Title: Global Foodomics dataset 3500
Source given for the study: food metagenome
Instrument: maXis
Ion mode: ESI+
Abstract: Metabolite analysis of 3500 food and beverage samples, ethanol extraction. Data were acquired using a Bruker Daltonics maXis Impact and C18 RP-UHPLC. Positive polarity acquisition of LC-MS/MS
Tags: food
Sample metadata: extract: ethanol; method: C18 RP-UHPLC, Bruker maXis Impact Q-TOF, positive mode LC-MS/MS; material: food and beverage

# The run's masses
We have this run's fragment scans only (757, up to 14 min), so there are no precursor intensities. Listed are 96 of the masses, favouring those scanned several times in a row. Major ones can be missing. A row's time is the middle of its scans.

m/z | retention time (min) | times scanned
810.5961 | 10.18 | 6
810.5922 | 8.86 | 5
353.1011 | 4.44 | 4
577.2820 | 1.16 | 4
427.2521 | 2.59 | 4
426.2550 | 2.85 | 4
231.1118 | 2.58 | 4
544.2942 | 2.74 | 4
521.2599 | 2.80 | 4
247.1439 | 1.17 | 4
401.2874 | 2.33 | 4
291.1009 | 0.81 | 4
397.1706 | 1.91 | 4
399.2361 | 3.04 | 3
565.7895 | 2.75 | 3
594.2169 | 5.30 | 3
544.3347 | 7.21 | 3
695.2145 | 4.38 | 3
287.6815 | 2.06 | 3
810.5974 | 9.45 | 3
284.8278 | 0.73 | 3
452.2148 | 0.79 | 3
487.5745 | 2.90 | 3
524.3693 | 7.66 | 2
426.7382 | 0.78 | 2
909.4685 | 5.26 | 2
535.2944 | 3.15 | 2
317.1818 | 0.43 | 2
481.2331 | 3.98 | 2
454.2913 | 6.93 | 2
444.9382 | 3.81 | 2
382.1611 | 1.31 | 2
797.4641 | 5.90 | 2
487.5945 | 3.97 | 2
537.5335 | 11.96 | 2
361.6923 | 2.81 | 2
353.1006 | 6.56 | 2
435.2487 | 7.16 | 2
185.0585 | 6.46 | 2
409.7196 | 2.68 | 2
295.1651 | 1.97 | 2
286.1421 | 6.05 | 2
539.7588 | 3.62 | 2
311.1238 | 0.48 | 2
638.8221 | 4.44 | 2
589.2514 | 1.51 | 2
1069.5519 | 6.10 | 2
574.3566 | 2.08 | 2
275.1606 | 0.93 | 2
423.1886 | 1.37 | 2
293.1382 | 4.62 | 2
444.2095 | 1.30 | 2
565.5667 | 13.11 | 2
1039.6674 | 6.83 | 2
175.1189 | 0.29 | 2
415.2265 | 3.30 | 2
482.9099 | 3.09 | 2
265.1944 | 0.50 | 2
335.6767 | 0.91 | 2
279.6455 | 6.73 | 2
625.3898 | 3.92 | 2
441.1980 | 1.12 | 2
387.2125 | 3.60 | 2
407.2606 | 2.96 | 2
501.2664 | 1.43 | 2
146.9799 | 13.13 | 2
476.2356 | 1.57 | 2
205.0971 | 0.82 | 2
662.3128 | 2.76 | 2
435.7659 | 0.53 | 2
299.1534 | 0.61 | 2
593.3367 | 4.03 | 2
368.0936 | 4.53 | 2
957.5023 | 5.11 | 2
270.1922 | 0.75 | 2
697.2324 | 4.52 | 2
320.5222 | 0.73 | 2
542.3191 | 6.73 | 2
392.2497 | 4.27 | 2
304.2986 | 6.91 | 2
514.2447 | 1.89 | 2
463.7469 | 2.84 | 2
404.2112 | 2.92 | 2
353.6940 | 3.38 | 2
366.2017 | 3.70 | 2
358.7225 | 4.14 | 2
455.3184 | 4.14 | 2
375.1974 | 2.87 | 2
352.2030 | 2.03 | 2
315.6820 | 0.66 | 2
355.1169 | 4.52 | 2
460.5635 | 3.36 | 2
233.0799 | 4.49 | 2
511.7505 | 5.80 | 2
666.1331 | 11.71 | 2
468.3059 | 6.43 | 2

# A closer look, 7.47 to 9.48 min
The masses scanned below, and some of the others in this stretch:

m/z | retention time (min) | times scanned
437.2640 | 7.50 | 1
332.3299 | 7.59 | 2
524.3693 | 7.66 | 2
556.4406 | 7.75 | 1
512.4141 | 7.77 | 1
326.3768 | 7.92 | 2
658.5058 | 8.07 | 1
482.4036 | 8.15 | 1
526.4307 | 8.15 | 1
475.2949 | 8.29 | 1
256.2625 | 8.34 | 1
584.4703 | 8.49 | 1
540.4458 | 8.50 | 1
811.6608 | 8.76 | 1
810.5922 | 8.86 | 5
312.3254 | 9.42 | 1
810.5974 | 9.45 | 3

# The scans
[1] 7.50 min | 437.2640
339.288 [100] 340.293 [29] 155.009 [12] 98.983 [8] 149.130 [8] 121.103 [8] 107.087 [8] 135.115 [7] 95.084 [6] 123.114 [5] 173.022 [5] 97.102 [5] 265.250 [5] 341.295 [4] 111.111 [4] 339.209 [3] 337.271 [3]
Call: Ion C21H42O7P+, likely [M+H]+ of C21H41O7P; structure open. Likely class: Glycerophospholipids.
Peaks:
339.288: C21H39O3+ (loss of H3PO4)
265.250: C18H33O+
155.009: C3H8O5P+
135.115: C10H15+
121.103: C9H13+
98.983: H4O4P+
97.102: C7H13+
95.084: C7H11+

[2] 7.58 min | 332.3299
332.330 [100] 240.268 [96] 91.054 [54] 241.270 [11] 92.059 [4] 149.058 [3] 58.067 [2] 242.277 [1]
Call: Benzyl-dimethyl-tetradecylammonium, CCCCCCCCCCCCCC[N+](C)(C)Cc1ccccc1 or a close isomer (C23H42N, [M]+). Likely class: Benzene and substituted derivatives.
Peaks:
332.330: C23H42N+ (precursor)
240.268: C16H34N+ (loss of C7H8)
91.054: C7H7+

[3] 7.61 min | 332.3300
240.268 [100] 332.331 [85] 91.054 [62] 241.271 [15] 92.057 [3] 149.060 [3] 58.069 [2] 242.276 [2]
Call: Benzyl-dimethyl-tetradecylammonium, CCCCCCCCCCCCCC[N+](C)(C)Cc1ccccc1 or a close isomer (C23H42N, [M]+). Likely class: Benzene and substituted derivatives.
Peaks:
332.331: C23H42N+ (precursor)
240.268: C16H34N+ (loss of C7H8)
91.054: C7H7+

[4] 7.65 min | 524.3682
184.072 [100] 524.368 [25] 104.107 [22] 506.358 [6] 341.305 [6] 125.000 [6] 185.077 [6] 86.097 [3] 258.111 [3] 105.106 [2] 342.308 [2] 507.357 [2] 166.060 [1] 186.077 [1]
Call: Fragments are those of a lysophosphatidylcholine. Mass fits LPC 18:0, C26H54NO7P, as [M+H]+. The spectrum gives chain length, not branching or attachment site.
Peaks:
524.368: C26H55NO7P+ (precursor)
506.358: C26H53NO6P+ (loss of H2O)
341.305: C21H41O3+
184.072: C5H15NO4P+
125.000: C2H6O4P+
104.107: C5H14NO+

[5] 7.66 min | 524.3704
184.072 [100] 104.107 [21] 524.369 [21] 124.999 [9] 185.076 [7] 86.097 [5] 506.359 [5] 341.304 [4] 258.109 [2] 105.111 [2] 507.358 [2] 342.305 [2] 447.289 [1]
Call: Lipid: LPC 18:0 (C26H54NO7P, [M+H]+).
Peaks:
524.369: C26H55NO7P+ (precursor)
506.359: C26H53NO6P+ (loss of H2O)
341.304: C21H41O3+
184.072: C5H15NO4P+
124.999: C2H6O4P+
104.107: C5H14NO+
86.097: C5H12N+

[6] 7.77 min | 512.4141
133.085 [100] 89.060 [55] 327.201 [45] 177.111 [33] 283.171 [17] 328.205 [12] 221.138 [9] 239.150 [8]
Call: Ion C26H58NO8+, likely [M+NH4]+ of C26H54O8; structure open. Likely class: Organooxygen compounds.
Possible structures for C26H54O8 [M+NH4]+ (probability):
Dodecylheptaglycol, CCCCCCCCCCCCOCCOCCOCCOCCOCCOCCOCCO: 38%
CCCCCCCCCCC(C)OCCOCCOCCOCCOCCOCCOCCO (in silico): 4%
CCCCCCCC(CCCC)OCCOCCOCCOCCOCCOCCOCCO: 4%
other: 54%
Peaks:
327.201: C14H31O8+
239.150: C10H23O6+
221.138: C10H21O5+
177.111: C8H17O4+
133.085: C6H13O3+
89.060: C4H9O2+

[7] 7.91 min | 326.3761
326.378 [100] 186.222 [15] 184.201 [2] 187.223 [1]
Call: Didecyl-dimethylammonium, CCCCCCCCCC[N+](C)(C)CCCCCCCCCC or a close isomer (C22H48N, [M]+). Likely class: Organonitrogen compounds.
Peaks:
326.378: C22H48N+ (precursor)
186.222: C12H28N+

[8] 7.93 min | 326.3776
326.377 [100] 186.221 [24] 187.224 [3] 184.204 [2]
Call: Didecyl-dimethylammonium, CCCCCCCCCC[N+](C)(C)CCCCCCCCCC or a close isomer (C22H48N, [M]+). Likely class: Organonitrogen compounds.
Peaks:
326.377: C22H48N+ (precursor)
186.221: C12H28N+
184.204: C12H26N+

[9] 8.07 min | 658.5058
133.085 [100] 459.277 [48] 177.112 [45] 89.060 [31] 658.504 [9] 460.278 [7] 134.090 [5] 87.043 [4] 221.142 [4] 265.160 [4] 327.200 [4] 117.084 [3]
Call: Ion C33H72NO11+, likely [M+NH4]+ of C33H68O11; structure open. Likely class: Organooxygen compounds.
Possible structures for C33H68O11 [M+NH4]+ (probability):
CCCCCCCCCCCC(C)OCCOCCOCCOCCOCCOCCOCCOCCOCCOCCO: 13%
C13-Alcohol-10-ethoxylate, CCCCCCCCCCCCCOCCOCCOCCOCCOCCOCCOCCOCCOCCOCCO: 11%
other: 76%
Peaks:
658.504: C33H72NO11+ (precursor)
459.277: C20H43O11+
265.160: C19H21O+
177.112: C8H17O4+
133.085: C6H13O3+
89.060: C4H9O2+
87.043: C4H7O2+

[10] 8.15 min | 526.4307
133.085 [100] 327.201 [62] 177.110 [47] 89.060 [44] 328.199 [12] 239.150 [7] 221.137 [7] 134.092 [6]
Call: Ion C27H60NO8+, likely [M+NH4]+ of C27H56O8; structure open. Likely class: Organooxygen compounds.
Possible structures for C27H56O8 [M+NH4]+ (probability):
CCCCCCCCCCCCCOCCOCCOCCOCCOCCOCCOCCO: 19%
CCCCCCCCCCCC(C)OCCOCCOCCOCCOCCOCCOCCO (in silico): 10%
other: 71%
Peaks:
328.199: C13H30NO8+
327.201: C14H31O8+
239.150: C10H23O6+

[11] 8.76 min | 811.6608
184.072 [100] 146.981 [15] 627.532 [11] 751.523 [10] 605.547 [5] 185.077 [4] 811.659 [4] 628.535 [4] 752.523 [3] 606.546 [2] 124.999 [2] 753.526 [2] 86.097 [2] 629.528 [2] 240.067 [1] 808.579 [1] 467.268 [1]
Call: Lipid SM 42:3;O2 (C47H91N2O6P, [M+H]+); chains and positions are not fixed.
Peaks:
811.659: C47H92N2O6P+ (precursor)
184.072: C5H15NO4P+

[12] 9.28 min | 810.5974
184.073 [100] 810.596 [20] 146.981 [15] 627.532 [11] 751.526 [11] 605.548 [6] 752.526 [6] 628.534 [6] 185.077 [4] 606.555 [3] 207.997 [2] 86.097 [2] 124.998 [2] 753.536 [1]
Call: The ion is C44H86NNaO8P+. Likely class: Glycerophospholipids.
Peaks:
810.596: C44H86NNaO8P+ (precursor)
752.526: C40H76NNaO8P+ (loss of C4H10)
751.526: C41H77NaO8P+ (loss of C3H9N)
146.981: C2H5NaO4P+

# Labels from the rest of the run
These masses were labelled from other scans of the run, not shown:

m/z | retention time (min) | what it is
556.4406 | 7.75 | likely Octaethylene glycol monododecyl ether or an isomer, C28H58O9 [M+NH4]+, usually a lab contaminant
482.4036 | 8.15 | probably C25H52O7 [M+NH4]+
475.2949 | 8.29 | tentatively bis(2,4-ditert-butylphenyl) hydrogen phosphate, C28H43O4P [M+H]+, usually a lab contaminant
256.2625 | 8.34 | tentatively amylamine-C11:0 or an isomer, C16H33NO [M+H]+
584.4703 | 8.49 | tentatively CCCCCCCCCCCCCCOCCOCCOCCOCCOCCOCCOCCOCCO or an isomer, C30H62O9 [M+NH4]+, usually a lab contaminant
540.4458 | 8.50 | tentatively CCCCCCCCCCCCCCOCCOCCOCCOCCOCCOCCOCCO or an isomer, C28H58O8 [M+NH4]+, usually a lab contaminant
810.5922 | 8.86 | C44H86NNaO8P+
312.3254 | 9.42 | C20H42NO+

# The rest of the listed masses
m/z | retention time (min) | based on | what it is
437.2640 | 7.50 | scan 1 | probably C21H41O7P [M+H]+
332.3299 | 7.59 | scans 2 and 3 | Benzyl-dimethyl-tetradecylammonium or an isomer, C23H42N [M]+, usually a lab contaminant
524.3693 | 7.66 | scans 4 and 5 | LPC 18:0, C26H54NO7P [M+H]+
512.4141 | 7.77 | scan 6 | probably C26H54O8 [M+NH4]+
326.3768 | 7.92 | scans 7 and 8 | Didecyl-dimethylammonium or an isomer, C22H48N [M]+, usually a lab contaminant
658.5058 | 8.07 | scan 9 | probably C33H68O11 [M+NH4]+
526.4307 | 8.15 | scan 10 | probably C27H56O8 [M+NH4]+
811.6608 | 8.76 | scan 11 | SM 42:3;O2, C47H91N2O6P [M+H]+
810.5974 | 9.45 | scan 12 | C44H86NNaO8P+